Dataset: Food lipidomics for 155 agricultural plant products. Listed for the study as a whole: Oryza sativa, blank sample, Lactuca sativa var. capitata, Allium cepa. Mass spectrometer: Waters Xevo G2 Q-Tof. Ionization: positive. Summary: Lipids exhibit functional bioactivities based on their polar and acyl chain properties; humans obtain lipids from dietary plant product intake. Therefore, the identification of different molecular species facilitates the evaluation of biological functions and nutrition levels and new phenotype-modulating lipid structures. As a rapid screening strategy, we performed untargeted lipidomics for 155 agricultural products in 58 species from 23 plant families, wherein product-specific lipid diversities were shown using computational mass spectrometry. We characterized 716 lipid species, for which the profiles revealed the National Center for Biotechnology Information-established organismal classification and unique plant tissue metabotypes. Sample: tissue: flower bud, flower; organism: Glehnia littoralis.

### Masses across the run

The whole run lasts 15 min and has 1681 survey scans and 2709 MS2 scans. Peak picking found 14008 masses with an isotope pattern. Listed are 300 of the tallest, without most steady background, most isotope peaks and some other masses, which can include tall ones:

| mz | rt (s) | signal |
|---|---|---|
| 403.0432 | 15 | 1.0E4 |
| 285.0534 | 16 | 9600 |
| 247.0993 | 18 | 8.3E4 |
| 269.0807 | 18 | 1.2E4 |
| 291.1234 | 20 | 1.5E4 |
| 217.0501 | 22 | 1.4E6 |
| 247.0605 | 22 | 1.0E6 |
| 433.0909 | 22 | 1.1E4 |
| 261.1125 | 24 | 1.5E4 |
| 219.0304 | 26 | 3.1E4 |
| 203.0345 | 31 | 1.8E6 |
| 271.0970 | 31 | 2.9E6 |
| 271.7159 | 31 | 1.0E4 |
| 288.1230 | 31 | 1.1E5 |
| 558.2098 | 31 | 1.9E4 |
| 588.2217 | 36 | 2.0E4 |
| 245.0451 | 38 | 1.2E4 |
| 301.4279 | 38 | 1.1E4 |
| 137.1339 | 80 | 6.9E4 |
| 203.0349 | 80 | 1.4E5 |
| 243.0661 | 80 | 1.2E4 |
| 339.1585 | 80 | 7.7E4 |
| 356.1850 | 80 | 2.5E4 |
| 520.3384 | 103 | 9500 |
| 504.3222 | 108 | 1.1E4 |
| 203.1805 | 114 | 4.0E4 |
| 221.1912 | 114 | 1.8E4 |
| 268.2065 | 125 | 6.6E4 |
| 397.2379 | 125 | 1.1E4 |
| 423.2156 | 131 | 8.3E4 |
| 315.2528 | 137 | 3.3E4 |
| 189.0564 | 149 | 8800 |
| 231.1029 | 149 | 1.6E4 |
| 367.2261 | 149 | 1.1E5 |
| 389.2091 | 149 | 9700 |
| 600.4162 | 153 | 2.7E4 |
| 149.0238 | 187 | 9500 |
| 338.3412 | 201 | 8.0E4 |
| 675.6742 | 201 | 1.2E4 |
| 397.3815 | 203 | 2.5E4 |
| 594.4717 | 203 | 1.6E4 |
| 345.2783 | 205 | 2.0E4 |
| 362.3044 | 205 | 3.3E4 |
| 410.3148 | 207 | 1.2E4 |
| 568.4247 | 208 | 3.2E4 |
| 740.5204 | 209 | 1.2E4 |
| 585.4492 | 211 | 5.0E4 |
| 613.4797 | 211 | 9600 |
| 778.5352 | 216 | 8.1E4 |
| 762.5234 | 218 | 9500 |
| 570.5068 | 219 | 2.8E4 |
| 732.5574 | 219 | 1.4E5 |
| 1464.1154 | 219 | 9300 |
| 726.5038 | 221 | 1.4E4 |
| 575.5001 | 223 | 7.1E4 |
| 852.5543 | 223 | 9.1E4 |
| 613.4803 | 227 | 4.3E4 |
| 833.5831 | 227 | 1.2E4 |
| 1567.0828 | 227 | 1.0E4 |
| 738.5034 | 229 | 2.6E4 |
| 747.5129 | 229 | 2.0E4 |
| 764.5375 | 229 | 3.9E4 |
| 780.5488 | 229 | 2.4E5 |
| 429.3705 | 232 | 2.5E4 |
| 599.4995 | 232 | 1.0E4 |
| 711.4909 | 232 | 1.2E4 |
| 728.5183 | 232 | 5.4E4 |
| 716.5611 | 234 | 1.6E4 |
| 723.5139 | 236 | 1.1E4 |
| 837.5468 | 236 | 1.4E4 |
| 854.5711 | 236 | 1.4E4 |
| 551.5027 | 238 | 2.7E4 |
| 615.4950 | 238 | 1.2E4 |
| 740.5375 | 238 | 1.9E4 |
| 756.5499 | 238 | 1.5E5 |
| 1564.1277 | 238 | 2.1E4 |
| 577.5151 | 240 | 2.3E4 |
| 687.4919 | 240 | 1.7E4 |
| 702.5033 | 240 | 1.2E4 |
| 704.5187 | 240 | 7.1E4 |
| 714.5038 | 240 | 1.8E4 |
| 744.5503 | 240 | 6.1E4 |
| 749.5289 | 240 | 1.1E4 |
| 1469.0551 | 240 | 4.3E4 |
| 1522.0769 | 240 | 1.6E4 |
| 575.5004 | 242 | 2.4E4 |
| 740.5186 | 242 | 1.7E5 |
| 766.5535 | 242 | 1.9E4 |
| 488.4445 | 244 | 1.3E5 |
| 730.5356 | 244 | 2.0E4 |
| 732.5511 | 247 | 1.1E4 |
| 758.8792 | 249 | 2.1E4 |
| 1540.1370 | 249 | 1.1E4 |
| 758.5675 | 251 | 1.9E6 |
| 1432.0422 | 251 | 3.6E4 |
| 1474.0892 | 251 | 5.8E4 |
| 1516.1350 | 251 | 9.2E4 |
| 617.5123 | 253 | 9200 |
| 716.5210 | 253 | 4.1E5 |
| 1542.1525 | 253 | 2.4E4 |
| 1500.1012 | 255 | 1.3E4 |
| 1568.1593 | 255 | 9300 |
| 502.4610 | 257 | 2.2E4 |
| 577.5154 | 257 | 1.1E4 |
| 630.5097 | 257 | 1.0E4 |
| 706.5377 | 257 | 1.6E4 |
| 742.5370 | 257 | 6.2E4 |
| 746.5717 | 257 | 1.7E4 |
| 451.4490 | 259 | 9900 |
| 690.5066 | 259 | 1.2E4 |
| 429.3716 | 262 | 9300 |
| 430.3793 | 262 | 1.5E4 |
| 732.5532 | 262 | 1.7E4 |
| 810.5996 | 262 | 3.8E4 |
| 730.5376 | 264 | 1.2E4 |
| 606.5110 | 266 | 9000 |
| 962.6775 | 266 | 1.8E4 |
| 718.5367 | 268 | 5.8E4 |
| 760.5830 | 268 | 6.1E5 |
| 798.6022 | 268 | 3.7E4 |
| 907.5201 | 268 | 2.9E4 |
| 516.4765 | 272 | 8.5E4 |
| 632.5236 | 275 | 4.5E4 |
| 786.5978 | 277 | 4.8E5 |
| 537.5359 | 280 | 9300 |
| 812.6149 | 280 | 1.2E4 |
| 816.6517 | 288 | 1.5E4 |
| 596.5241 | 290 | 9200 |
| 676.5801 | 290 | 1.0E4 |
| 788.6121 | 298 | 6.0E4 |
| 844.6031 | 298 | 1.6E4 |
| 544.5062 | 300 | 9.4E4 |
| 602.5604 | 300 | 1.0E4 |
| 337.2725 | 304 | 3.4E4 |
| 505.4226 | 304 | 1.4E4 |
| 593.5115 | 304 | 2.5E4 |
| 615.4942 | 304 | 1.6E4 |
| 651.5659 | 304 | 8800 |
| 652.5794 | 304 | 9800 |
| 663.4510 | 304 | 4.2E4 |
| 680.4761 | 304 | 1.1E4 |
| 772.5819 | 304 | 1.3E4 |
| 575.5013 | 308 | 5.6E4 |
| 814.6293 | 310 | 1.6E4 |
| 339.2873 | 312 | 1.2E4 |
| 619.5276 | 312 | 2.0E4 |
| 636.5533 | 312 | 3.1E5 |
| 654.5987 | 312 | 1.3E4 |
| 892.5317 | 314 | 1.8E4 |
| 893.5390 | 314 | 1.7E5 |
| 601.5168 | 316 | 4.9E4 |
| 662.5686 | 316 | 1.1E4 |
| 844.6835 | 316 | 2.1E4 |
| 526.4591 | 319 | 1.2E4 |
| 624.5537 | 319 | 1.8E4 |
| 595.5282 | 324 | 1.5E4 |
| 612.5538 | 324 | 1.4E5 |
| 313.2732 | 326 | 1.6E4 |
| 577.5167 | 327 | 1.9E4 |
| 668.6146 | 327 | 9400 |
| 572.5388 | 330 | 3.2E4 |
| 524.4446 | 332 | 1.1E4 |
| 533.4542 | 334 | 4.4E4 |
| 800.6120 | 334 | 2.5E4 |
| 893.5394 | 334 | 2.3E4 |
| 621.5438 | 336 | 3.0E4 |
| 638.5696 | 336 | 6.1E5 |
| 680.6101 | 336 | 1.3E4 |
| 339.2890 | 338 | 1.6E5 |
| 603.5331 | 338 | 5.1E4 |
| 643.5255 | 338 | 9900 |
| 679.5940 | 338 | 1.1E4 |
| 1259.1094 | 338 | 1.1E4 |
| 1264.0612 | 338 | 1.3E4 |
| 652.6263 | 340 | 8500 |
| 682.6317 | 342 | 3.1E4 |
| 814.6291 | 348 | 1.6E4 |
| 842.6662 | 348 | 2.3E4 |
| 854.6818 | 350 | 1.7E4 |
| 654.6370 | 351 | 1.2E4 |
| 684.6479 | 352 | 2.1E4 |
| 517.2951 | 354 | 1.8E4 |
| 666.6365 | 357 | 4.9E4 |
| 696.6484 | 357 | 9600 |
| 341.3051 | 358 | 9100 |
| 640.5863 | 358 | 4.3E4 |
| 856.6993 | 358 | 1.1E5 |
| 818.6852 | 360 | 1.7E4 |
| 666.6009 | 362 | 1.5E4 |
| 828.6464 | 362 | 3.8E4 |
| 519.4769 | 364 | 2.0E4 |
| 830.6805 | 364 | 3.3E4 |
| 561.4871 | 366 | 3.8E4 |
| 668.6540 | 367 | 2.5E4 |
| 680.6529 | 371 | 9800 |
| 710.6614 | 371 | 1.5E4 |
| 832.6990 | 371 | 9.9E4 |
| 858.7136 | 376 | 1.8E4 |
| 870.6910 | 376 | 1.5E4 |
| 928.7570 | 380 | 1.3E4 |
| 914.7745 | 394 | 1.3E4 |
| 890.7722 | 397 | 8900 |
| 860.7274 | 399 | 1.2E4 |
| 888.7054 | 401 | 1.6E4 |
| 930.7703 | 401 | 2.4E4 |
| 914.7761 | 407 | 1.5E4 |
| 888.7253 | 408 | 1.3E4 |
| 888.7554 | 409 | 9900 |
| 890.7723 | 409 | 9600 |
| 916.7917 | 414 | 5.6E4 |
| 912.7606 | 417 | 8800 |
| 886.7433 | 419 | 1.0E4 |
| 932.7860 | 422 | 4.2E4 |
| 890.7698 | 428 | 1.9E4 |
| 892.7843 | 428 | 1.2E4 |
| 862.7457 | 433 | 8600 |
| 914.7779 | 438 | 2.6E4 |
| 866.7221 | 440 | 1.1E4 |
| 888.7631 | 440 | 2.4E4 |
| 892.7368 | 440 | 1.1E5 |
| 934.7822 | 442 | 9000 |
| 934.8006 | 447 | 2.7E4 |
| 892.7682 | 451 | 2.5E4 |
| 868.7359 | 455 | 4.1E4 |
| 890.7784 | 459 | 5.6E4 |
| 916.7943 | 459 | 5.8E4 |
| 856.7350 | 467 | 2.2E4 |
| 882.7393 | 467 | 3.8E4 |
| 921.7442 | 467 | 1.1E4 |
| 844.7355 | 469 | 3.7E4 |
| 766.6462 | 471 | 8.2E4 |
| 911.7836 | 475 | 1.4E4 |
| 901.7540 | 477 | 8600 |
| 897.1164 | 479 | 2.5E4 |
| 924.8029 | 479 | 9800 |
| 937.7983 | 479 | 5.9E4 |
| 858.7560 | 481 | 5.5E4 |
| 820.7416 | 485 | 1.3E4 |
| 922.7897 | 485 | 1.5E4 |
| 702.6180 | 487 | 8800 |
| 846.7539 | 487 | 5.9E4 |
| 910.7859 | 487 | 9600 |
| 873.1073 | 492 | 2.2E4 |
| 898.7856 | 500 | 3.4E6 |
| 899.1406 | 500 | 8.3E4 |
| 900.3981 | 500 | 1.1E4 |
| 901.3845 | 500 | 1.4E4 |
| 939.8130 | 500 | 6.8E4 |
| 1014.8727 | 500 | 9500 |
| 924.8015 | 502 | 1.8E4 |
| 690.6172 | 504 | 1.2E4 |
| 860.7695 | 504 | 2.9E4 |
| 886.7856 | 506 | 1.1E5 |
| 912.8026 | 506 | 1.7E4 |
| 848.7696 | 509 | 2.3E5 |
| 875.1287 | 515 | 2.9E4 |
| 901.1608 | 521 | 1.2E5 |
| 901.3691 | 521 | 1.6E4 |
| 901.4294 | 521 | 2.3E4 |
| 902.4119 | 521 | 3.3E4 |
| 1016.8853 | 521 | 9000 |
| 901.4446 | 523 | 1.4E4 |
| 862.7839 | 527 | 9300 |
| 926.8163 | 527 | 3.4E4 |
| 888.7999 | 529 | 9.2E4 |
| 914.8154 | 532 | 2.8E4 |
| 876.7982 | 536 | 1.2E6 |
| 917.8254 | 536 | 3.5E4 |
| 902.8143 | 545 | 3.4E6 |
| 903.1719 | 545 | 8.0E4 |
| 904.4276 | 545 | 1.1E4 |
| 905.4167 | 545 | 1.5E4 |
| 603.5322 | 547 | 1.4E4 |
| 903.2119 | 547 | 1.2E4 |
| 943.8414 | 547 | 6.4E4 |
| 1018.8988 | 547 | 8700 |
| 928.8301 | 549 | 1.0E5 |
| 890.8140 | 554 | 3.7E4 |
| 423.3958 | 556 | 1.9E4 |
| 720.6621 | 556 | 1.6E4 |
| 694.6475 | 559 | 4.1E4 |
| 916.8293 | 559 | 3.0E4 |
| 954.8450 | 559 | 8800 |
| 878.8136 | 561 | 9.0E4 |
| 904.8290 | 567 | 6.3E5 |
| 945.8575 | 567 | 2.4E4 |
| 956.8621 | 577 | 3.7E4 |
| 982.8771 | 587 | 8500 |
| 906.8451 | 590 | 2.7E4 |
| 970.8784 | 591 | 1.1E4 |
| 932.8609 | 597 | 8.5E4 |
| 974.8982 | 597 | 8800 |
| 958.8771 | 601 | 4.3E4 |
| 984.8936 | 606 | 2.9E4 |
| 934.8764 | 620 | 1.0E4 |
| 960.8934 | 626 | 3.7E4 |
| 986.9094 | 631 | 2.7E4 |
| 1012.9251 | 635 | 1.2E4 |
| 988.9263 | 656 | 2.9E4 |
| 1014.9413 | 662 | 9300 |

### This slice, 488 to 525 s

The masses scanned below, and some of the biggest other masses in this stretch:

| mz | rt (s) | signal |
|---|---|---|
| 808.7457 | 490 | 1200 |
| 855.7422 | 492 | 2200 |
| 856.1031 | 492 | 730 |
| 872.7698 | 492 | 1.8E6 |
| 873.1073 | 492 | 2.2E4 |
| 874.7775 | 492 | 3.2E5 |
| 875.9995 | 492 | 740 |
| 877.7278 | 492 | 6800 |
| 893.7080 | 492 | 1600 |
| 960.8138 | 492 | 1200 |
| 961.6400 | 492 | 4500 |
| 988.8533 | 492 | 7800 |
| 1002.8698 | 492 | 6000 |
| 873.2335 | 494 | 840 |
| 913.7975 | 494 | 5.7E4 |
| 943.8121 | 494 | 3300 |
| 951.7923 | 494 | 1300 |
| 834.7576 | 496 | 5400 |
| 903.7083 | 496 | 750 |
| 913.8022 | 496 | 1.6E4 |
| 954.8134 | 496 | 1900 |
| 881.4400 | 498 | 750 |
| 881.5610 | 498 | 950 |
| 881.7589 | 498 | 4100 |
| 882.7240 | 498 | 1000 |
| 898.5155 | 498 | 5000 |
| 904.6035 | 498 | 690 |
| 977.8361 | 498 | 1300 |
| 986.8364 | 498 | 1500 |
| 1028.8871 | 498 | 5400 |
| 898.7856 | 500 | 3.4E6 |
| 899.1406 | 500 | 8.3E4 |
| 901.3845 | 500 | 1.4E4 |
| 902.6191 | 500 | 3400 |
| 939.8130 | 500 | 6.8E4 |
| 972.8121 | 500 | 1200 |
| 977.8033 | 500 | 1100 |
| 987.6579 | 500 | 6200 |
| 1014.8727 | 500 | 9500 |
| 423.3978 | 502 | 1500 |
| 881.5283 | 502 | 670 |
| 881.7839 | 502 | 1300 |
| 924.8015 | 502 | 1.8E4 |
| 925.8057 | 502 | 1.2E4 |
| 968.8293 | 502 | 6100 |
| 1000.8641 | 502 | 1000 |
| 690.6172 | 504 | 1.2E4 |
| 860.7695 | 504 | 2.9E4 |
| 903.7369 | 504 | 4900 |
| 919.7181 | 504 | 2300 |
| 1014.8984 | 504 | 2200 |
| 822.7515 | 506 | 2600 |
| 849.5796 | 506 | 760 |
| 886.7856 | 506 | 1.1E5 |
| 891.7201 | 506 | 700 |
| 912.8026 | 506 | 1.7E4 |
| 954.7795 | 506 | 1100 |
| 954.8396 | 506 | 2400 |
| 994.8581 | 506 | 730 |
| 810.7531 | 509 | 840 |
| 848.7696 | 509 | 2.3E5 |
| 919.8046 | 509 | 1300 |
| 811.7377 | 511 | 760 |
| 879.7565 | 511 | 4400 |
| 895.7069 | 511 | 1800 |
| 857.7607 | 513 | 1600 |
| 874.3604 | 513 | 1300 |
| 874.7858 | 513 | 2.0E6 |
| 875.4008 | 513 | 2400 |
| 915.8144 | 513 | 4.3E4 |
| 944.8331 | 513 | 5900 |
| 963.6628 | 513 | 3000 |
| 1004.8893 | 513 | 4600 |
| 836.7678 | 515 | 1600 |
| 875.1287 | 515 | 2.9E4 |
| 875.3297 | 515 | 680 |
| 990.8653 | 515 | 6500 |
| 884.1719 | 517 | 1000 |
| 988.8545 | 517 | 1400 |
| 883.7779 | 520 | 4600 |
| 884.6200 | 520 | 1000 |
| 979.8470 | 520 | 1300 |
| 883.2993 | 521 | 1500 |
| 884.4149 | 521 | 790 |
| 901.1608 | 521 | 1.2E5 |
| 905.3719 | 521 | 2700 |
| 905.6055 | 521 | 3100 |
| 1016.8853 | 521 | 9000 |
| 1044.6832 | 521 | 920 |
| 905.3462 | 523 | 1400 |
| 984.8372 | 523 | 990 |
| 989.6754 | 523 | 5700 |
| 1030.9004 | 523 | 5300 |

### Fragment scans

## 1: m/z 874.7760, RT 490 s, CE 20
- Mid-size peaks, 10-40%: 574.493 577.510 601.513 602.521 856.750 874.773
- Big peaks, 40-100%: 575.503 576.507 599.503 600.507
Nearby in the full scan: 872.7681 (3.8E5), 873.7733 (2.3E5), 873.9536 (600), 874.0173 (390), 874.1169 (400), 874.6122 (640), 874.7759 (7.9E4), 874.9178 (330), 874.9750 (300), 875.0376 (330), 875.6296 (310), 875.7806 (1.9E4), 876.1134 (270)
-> Tentative composition C55H102NO6+. The selected precursor is its M+2 isotope peak.

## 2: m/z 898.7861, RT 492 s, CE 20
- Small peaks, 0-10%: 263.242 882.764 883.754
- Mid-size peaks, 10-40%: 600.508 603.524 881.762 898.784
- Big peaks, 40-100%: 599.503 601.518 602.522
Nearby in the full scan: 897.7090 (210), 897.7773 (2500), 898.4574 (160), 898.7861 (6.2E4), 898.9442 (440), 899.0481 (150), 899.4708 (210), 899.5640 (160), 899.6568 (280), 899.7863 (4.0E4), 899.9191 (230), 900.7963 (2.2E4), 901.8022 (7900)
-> The ion is C57H104NO6+. Likely class: Glycerolipids.
Assigned peaks:
  599.503 C39H67O4+
  601.518 C39H69O4+
  881.762 C57H101O6+
  882.764 C56H100NO6+
  898.784 C57H104NO6+ (precursor)

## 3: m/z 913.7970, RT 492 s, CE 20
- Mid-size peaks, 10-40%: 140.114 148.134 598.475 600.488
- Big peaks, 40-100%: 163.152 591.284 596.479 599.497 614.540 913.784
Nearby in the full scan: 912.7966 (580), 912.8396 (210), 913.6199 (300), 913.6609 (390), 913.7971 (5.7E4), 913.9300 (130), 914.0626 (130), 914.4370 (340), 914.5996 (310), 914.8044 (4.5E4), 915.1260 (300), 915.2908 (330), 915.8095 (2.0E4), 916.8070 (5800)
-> The ion is C57H105N2O6+. This ion alone may not settle the call.
Assigned peaks:
  148.134 C7H18NO2+
  599.497 C34H67N2O6+
  614.540 C36H72NO6+

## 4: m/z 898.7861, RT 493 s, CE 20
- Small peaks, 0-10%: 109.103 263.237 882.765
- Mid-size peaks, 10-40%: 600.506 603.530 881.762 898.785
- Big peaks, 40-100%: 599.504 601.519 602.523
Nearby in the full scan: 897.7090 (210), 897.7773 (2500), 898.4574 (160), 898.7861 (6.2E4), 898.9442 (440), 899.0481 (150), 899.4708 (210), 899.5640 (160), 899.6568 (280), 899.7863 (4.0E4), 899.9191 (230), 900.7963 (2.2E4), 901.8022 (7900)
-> The ion is C57H104NO6+. Likely class: Glycerolipids.
Assigned peaks:
  263.237 C18H31O+
  599.504 C39H67O4+
  601.519 C39H69O4+
  881.762 C57H101O6+
  882.765 C56H100NO6+
  898.785 C57H104NO6+ (precursor)

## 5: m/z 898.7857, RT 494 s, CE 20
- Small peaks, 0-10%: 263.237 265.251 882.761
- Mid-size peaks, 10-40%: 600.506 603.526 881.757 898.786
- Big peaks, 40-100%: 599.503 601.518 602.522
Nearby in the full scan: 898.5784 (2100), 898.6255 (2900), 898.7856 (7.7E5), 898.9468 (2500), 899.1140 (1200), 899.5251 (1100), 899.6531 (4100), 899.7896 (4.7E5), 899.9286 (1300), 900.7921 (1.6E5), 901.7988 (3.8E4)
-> The ion is C57H104NO6+. Likely class: Glycerolipids.
Assigned peaks:
  263.237 C18H31O+
  599.503 C39H67O4+
  601.518 C39H69O4+
  881.757 C57H101O6+
  882.761 C56H100NO6+
  898.786 C57H104NO6+ (precursor)

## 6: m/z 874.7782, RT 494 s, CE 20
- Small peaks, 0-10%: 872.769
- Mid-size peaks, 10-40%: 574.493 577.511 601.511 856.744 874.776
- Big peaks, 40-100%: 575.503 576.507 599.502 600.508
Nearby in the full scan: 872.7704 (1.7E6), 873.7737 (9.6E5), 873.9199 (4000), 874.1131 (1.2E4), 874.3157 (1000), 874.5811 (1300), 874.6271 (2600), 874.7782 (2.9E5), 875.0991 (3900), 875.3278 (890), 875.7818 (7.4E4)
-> Tentative composition C55H102NO6+. The selected precursor is its M+2 isotope peak.

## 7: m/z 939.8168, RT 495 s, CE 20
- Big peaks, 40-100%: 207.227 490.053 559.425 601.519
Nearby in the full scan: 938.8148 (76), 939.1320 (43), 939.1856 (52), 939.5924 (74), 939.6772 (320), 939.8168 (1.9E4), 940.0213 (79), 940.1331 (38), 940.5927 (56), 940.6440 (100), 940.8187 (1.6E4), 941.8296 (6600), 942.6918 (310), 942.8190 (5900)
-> Tentative composition C59H107N2O6+. This ion alone may not settle the call.

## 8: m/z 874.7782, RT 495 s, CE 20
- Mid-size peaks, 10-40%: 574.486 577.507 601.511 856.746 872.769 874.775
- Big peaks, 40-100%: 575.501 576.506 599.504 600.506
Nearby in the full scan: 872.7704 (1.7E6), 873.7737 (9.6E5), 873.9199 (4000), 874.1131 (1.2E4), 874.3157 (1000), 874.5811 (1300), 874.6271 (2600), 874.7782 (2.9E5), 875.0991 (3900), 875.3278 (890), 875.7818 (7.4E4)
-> Tentative composition C55H102NO6+. The selected precursor is its M+2 isotope peak.

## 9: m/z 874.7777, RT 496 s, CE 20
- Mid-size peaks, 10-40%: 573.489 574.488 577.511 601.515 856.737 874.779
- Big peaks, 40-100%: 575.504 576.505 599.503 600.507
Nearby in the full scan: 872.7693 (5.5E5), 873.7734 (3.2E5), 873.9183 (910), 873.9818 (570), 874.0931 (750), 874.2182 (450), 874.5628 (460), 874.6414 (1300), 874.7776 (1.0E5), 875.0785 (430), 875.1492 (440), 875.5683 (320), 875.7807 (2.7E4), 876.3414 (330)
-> Tentative composition C55H102NO6+. The selected precursor is its M+2 isotope peak.

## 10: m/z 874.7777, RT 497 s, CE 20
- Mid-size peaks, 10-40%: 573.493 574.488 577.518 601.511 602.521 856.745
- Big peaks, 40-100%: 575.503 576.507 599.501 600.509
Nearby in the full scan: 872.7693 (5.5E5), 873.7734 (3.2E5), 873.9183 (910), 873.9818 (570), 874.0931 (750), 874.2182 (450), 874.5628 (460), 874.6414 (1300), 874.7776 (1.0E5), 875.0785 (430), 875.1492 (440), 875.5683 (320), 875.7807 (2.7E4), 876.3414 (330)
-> Tentative composition C55H102NO6+. Likely class: Glycerolipids. The selected precursor is its M+2 isotope peak.

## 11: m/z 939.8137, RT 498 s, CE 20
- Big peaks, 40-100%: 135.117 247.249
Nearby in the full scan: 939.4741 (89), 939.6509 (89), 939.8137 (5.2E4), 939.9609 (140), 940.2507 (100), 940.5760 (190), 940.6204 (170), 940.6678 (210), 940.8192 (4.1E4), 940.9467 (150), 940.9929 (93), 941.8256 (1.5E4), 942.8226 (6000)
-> Tentative composition C59H107N2O6+. This ion alone may not settle the call.

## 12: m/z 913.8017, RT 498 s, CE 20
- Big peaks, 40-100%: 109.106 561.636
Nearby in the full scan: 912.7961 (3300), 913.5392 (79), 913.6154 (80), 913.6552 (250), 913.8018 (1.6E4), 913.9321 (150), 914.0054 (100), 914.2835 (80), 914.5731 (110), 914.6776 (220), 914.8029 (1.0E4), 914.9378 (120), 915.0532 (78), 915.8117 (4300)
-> Tentative composition C57H105N2O6+. This ion alone may not settle the call.
Assigned peaks:
  561.636 C40H81+

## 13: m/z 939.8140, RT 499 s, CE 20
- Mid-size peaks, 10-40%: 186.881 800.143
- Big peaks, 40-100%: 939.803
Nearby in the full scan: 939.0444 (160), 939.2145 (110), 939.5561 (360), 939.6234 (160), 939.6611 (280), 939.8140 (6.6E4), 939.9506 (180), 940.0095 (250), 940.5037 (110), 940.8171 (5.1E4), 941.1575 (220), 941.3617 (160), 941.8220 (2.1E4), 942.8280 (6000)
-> The ion is C59H107N2O6+. This ion alone may not settle the call.

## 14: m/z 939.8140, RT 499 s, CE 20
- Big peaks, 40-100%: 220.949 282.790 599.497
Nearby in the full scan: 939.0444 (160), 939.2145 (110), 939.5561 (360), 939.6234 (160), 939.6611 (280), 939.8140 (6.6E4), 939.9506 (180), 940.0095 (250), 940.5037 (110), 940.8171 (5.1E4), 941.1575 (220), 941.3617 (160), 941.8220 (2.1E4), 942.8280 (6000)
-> The ion is C59H107N2O6+. This ion alone may not settle the call.

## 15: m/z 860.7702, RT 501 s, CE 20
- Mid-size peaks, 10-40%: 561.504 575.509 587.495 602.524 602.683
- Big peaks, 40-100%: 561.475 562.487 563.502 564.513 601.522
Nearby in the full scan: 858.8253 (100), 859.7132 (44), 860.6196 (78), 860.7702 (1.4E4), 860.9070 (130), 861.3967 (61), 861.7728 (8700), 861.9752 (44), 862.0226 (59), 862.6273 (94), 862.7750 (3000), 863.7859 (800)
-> Tentative composition C54H102NO6+.
Assigned peaks:
  562.487 C35H64NO4+
  563.502 C36H67O4+
  575.509 C37H67O4+
  601.522 C39H69O4+

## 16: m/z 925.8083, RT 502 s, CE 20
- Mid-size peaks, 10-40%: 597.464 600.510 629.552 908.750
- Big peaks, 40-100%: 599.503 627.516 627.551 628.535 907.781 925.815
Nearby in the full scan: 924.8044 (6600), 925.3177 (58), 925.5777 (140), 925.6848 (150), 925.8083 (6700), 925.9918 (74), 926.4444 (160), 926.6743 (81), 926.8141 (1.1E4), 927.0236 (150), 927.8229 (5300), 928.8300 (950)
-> Tentative composition C59H106NO6+. Likely class: Glycerolipids. The selected precursor is its M+1 isotope peak.

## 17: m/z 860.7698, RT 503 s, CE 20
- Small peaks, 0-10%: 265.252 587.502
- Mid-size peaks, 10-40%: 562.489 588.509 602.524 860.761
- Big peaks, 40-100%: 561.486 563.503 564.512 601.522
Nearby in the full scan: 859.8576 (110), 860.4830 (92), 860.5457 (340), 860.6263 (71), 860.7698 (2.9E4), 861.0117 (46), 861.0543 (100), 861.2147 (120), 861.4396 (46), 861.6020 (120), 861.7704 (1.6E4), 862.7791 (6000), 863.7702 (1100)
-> The ion is C54H102NO6+.
Assigned peaks:
  265.252 C18H33O+
  561.486 C36H65O4+
  563.503 C36H67O4+
  587.502 C38H67O4+
  601.522 C39H69O4+

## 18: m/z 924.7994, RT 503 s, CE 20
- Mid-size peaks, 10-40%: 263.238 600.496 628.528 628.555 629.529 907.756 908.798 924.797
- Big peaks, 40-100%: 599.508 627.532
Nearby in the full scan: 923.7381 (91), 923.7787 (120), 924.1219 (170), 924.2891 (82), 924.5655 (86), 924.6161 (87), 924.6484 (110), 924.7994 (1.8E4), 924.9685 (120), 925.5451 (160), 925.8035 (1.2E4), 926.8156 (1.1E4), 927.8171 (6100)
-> The ion is C59H106NO6+.
Assigned peaks:
  263.238 C18H31O+
  599.508 C39H67O4+
  627.532 C41H71O4+
  628.528 C40H70NO4+
  628.555 C37H74NO6+
  924.797 C59H106NO6+ (precursor)

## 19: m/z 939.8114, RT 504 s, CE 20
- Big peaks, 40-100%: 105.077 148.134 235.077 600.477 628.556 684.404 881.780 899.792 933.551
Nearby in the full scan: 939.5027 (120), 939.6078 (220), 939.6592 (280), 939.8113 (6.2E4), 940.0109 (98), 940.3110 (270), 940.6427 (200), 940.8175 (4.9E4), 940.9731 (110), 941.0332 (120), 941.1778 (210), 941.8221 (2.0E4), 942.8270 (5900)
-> The ion is C59H107N2O6+. This ion alone may not settle the call.
Assigned peaks:
  148.134 C7H18NO2+
  235.077 C16H11O2+
  628.556 C37H74NO6+
  881.780 C56H101N2O5+
  899.792 C56H103N2O6+

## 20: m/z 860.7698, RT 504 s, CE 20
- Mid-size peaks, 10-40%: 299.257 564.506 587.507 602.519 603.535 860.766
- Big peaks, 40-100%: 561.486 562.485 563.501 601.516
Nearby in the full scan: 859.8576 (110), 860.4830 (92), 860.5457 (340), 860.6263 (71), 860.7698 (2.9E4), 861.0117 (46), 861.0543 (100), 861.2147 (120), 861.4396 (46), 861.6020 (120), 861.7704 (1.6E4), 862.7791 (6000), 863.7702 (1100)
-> The ion is C54H102NO6+.
Assigned peaks:
  299.257 C18H35O3+
  561.486 C36H65O4+
  562.485 C35H64NO4+
  563.501 C36H67O4+
  587.507 C38H67O4+
  603.535 C39H71O4+
  860.766 C54H102NO6+ (precursor)

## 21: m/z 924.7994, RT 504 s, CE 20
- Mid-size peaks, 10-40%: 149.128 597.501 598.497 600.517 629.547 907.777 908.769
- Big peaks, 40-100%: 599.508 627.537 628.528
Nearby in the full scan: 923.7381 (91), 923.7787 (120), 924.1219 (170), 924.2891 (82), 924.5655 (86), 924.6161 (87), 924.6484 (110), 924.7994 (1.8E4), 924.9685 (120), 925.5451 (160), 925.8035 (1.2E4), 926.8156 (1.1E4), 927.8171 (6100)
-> The ion is C59H106NO6+.
Assigned peaks:
  599.508 C39H67O4+
  600.517 C35H70NO6+
  627.537 C41H71O4+
  628.528 C40H70NO4+
  907.777 C59H103O6+
  908.769 C58H102NO6+

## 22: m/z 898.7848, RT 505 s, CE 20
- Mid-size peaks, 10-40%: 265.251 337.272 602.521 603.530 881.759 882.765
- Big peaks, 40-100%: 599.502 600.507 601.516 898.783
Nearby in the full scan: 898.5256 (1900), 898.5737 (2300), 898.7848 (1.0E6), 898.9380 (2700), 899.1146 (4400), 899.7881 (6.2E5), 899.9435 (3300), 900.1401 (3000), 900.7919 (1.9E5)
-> The ion is C57H104NO6+. Likely class: Glycerolipids.
Assigned peaks:
  599.502 C39H67O4+
  881.759 C57H101O6+
  882.765 C56H100NO6+
  898.783 C57H104NO6+ (precursor)

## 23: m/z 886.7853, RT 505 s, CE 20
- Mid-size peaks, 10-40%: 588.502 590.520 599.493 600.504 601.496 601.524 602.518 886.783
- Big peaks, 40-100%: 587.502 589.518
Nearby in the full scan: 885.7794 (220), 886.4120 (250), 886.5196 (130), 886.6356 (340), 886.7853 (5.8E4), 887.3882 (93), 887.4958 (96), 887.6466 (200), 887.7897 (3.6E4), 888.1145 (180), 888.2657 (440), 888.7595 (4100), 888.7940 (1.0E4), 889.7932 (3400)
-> The ion is C56H104NO6+.
Assigned peaks:
  587.502 C38H67O4+
  589.518 C38H69O4+
  600.504 C38H66NO4+
  601.524 C39H69O4+
  602.518 C38H68NO4+
  886.783 C56H104NO6+ (precursor)

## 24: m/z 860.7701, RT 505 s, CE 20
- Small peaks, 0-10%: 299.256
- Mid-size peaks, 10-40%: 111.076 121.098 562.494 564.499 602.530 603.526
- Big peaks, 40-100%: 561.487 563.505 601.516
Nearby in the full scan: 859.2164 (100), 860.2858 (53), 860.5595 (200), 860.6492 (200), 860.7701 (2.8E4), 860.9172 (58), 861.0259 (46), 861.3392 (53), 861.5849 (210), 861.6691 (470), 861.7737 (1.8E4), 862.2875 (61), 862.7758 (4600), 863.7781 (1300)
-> Lipid: TG 51:3 (C54H98O6, [M+NH4]+).
Assigned peaks:
  561.487 C36H65O4+
  563.505 C36H67O4+
  564.499 C35H66NO4+

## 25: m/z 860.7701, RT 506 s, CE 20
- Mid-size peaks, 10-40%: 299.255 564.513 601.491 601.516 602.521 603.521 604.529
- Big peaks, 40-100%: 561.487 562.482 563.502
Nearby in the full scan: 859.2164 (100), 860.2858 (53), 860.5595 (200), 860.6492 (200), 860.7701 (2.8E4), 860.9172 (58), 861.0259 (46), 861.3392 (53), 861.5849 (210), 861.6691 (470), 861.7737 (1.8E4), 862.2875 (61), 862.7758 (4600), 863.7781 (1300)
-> The ion is C54H102NO6+.
Assigned peaks:
  561.487 C36H65O4+
  562.482 C35H64NO4+
  563.502 C36H67O4+
  602.521 C38H68NO4+
  604.529 C38H70NO4+

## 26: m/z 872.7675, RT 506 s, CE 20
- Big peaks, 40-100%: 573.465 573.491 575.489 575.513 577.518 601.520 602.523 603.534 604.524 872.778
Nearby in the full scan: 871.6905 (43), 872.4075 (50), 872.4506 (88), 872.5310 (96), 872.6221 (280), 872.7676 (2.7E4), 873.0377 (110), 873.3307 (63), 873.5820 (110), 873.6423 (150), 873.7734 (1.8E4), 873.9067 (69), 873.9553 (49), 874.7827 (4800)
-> The ion is C55H102NO6+. Likely class: Glycerolipids.
Assigned peaks:
  573.491 C37H65O4+
  577.518 C37H69O4+
  601.520 C39H69O4+
  602.523 C38H68NO4+
  603.534 C39H71O4+
  872.778 C55H102NO6+ (precursor)

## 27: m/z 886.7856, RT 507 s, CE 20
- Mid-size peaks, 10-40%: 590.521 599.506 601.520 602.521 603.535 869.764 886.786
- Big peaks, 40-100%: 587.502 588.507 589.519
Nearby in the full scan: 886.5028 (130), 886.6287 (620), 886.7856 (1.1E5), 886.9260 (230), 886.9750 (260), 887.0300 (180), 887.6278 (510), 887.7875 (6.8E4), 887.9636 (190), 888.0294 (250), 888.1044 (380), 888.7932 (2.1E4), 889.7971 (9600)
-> The ion is C56H104NO6+. Likely class: Glycerolipids.
Assigned peaks:
  587.502 C38H67O4+
  588.507 C37H66NO4+
  589.519 C38H69O4+
  599.506 C39H67O4+
  601.520 C39H69O4+
  602.521 C38H68NO4+
  603.535 C39H71O4+
  869.764 C56H101O6+
  886.786 C56H104NO6+ (precursor)

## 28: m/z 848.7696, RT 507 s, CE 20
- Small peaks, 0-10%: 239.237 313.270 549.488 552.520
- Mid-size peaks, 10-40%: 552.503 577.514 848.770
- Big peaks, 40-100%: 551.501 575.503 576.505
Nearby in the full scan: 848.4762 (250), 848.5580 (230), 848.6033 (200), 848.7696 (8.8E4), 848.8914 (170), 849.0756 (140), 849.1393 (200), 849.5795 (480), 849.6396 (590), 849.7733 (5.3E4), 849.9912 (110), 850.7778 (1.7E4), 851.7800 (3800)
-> The ion is C53H102NO6+. Likely class: Glycerolipids.
Assigned peaks:
  239.237 C16H31O+
  549.488 C35H65O4+
  551.501 C35H67O4+
  575.503 C37H67O4+
  848.770 C53H102NO6+ (precursor)

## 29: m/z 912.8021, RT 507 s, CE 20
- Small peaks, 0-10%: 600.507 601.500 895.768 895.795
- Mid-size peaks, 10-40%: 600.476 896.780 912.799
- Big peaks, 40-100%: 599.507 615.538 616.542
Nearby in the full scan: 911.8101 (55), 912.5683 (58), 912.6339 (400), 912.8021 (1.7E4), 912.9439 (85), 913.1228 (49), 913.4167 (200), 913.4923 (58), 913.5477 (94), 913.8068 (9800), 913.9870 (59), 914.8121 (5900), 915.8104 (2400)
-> triacylglycerol; TG 55:5; C58H102O6; [M+NH4]+. Sum composition; the individual chains are not resolved.
Assigned peaks:
  599.507 C39H67O4+
  600.507 C38H66NO4+
  615.538 C40H71O4+
  896.780 C57H102NO6+
  912.799 C58H106NO6+ (precursor)

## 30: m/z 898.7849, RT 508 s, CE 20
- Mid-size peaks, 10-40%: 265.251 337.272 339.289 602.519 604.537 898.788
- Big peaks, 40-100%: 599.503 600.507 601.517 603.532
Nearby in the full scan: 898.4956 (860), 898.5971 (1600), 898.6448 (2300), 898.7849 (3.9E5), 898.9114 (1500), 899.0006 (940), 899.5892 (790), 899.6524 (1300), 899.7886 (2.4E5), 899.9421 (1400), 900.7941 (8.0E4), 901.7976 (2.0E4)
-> The ion is C57H104NO6+. Likely class: Glycerolipids.
Assigned peaks:
  339.289 C21H39O3+
  599.503 C39H67O4+
  601.517 C39H69O4+
  898.788 C57H104NO6+ (precursor)

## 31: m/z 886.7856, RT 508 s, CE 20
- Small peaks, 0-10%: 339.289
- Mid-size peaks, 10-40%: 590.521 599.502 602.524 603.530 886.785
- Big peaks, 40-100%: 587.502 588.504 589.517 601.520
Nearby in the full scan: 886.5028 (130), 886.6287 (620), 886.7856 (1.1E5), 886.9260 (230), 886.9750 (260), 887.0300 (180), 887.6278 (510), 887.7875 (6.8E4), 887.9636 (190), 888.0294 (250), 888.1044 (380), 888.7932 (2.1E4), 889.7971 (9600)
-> The ion is C56H104NO6+. Likely class: Glycerolipids.
Assigned peaks:
  339.289 C21H39O3+
  587.502 C38H67O4+
  588.504 C37H66NO4+
  589.517 C38H69O4+
  599.502 C39H67O4+
  601.520 C39H69O4+
  886.785 C56H104NO6+ (precursor)

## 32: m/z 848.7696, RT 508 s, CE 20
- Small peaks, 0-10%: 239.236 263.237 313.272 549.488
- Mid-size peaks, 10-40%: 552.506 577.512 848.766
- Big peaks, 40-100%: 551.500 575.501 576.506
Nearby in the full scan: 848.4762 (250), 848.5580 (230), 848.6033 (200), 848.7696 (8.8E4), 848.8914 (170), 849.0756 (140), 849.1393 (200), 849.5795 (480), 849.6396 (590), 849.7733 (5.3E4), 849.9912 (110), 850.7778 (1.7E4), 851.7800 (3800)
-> The ion is C53H102NO6+. Likely class: Glycerolipids.
Assigned peaks:
  263.237 C18H31O+
  549.488 C35H65O4+
  575.501 C37H67O4+
  848.766 C53H102NO6+ (precursor)

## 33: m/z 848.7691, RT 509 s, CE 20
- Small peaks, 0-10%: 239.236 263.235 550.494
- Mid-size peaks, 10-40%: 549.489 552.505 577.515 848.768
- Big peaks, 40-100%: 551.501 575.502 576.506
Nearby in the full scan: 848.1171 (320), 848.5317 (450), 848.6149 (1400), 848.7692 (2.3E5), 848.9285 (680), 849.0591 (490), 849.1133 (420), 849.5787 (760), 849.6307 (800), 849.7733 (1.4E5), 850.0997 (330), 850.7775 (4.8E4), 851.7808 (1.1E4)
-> The ion is C53H102NO6+. Likely class: Glycerolipids.
Assigned peaks:
  239.236 C16H31O+
  549.489 C35H65O4+
  551.501 C35H67O4+
  575.502 C37H67O4+
  848.768 C53H102NO6+ (precursor)

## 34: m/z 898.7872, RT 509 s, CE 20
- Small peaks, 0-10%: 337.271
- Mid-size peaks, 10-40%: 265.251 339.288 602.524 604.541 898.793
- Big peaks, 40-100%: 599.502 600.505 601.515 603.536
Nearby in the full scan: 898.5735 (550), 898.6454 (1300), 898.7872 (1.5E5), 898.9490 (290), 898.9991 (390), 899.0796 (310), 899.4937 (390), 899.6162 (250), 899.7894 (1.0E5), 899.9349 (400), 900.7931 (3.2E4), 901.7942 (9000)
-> The ion is C57H104NO6+. Likely class: Glycerolipids.
Assigned peaks:
  599.502 C39H67O4+
  600.505 C38H66NO4+
  603.536 C39H71O4+
  898.793 C57H104NO6+ (precursor)

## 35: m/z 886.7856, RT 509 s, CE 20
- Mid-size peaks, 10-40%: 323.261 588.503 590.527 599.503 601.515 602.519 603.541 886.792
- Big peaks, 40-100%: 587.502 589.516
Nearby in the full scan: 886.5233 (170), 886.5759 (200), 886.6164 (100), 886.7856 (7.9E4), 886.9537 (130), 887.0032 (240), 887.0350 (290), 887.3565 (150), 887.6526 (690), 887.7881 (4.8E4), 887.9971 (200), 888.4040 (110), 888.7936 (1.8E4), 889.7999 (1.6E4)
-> The ion is C56H104NO6+. Likely class: Glycerolipids.
Assigned peaks:
  323.261 C20H35O3+
  587.502 C38H67O4+
  599.503 C39H67O4+
  603.541 C39H71O4+
  886.792 C56H104NO6+ (precursor)

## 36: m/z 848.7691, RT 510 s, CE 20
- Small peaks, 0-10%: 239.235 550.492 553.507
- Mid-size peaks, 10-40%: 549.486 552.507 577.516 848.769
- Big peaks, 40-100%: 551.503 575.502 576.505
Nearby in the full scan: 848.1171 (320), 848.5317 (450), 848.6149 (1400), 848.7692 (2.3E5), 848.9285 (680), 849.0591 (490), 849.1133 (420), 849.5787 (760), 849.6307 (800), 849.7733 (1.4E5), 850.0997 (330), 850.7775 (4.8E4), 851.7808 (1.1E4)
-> The ion is C53H102NO6+. Likely class: Glycerolipids.
Assigned peaks:
  549.486 C35H65O4+
  551.503 C35H67O4+
  575.502 C37H67O4+
  848.769 C53H102NO6+ (precursor)

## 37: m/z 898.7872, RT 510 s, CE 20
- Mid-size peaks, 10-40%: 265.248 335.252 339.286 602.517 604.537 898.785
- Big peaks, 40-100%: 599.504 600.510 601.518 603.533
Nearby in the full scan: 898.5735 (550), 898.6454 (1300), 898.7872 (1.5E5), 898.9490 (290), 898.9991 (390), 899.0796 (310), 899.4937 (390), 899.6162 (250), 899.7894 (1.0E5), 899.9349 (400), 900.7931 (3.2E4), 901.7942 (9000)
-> The ion is C57H104NO6+.
Assigned peaks:
  599.504 C39H67O4+
  601.518 C39H69O4+
  602.517 C38H68NO4+
  603.533 C39H71O4+
  898.785 C57H104NO6+ (precursor)

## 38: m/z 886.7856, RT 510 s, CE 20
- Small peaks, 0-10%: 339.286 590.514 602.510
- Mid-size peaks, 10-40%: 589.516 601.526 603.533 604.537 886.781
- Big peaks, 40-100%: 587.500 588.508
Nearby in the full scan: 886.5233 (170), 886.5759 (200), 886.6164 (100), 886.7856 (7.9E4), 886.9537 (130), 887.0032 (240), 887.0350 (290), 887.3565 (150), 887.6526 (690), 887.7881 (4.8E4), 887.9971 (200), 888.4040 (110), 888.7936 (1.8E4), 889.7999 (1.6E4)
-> triacylglycerol; TG 53:4; C56H100O6; [M+NH4]+. Only the total of carbons and double bonds is known.
Assigned peaks:
  601.526 C39H69O4+
  603.533 C39H71O4+
  604.537 C38H70NO4+
  886.781 C56H104NO6+ (precursor)

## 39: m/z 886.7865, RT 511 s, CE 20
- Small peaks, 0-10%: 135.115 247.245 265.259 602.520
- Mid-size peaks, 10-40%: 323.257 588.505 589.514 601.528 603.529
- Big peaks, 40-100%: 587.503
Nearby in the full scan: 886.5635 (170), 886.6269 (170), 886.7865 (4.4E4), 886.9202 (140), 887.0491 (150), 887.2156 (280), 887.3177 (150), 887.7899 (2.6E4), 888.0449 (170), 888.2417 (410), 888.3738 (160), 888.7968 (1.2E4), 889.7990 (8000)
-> The ion is C56H104NO6+. Likely class: Glycerolipids.
Assigned peaks:
  247.245 C18H31+
  323.257 C20H35O3+
  587.503 C38H67O4+
  602.520 C38H68NO4+

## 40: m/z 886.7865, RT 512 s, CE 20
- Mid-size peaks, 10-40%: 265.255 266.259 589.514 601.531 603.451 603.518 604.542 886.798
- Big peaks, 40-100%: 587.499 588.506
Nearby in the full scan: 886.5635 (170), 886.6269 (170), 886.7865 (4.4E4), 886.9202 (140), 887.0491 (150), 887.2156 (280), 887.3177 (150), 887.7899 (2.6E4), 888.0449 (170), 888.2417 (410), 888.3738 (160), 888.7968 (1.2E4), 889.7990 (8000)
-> The ion is C56H104NO6+. Likely class: Glycerolipids.
Assigned peaks:
  265.255 C18H33O+
  588.506 C37H66NO4+
  886.798 C56H104NO6+ (precursor)

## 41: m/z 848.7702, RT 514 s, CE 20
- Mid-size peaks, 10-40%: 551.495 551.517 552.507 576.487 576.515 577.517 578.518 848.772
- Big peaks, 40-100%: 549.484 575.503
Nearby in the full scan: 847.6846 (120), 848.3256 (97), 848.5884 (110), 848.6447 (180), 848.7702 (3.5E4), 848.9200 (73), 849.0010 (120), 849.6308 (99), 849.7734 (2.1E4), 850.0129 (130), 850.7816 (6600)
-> The ion is C53H102NO6+. Likely class: Glycerolipids.
Assigned peaks:
  552.507 C34H66NO4+
  575.503 C37H67O4+
  577.517 C37H69O4+
  848.772 C53H102NO6+ (precursor)

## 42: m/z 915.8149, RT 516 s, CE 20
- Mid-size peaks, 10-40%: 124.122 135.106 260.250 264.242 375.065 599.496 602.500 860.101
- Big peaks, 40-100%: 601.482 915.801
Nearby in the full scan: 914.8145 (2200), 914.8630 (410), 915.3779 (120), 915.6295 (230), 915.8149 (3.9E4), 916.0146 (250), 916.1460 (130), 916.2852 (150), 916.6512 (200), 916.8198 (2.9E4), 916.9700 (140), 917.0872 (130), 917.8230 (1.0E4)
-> The ion is C57H107N2O6+. This ion alone may not settle the call.
Assigned peaks:
  601.482 C38H65O5+

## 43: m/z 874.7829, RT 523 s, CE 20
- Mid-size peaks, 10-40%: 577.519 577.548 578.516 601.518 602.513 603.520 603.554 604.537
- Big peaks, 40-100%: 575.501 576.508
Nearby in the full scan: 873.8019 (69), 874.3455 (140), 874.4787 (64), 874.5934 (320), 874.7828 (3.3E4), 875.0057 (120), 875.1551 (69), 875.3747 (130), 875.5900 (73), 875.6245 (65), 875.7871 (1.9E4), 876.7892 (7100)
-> The ion is C55H104NO6+.
Assigned peaks:
  575.501 C37H67O4+
  577.519 C37H69O4+
  578.516 C36H68NO4+
  601.518 C39H69O4+
  602.513 C38H68NO4+
  603.554 C36H75O6+
  604.537 C38H70NO4+

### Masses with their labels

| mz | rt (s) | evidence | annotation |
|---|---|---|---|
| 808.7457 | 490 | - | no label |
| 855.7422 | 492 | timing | probably [M+H]+ of the molecule that gives 872.7698 (C55H98O6) |
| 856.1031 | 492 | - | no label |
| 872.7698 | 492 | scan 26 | C55H102NO6+, which with 855.7422 and 877.7278 fits [M+NH4]+ of C55H98O6 |
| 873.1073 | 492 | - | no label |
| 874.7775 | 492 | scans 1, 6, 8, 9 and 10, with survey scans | probably an isotope peak of 872.7698 |
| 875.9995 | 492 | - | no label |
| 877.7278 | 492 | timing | probably [M+Na]+ of the molecule that gives 872.7698 (C55H98O6) |
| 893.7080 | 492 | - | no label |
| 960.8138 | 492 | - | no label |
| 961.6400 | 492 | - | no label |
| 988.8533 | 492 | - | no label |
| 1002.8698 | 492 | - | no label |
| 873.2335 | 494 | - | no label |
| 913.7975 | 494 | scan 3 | probably C57H105N2O6+ |
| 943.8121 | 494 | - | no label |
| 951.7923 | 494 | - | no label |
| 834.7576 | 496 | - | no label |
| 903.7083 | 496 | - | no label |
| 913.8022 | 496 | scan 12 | tentatively C57H105N2O6+ |
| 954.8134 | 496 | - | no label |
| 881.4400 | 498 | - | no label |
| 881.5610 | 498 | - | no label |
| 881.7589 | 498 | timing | probably an in-source fragment of the molecule that gives 898.7856 (C57H104NO6+) |
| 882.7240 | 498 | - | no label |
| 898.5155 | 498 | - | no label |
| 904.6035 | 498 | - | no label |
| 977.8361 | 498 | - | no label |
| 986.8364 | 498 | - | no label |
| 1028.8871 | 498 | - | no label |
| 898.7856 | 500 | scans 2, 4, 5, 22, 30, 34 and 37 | C57H104NO6+ |
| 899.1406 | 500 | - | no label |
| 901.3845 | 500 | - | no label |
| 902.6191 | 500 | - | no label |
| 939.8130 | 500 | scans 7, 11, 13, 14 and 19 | tentatively C59H107N2O6+ |
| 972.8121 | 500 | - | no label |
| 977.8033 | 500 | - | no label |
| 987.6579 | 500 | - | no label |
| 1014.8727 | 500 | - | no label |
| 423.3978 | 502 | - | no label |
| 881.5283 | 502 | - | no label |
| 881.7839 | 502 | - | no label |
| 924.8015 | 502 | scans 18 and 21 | C59H106NO6+ |
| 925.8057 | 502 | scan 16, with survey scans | probably an isotope peak of 924.8015 |
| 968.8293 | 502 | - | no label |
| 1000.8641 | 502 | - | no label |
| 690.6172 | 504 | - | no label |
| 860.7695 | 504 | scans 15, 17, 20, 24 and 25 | TG 51:3, C54H98O6 [M+NH4]+ |
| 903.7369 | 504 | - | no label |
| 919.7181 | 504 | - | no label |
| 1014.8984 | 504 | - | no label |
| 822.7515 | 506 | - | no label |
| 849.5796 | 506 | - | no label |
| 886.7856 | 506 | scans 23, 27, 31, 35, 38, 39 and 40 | TG 53:4, C56H100O6 [M+NH4]+ |
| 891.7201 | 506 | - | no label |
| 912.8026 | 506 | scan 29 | TG 55:5, C58H102O6 [M+NH4]+ |
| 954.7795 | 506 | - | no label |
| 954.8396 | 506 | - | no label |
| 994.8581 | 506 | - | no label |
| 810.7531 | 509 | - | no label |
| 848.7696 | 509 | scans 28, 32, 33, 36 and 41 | C53H102NO6+ |
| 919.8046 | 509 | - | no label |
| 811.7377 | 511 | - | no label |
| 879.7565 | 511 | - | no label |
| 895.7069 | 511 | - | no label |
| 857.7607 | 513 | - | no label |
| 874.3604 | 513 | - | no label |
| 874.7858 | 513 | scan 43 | C55H104NO6+ |
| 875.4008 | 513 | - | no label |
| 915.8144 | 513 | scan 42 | probably C57H107N2O6+ |
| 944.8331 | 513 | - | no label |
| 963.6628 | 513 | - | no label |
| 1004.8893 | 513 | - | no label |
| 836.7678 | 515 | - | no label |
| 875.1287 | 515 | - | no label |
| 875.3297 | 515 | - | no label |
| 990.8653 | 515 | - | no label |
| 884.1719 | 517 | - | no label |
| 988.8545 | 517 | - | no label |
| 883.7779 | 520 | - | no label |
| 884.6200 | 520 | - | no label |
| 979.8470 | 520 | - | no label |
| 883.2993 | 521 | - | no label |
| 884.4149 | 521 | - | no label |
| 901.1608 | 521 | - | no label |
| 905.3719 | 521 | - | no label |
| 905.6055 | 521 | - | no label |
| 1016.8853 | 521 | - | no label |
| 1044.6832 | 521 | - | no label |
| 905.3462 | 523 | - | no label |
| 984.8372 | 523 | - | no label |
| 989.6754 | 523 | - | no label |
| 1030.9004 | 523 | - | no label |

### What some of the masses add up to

- At 492 s, 3 masses probably come from one molecule, C55H98O6: 872.7698 [M+NH4]+, 855.7422 [M+H]+ and 877.7278 [M+Na]+.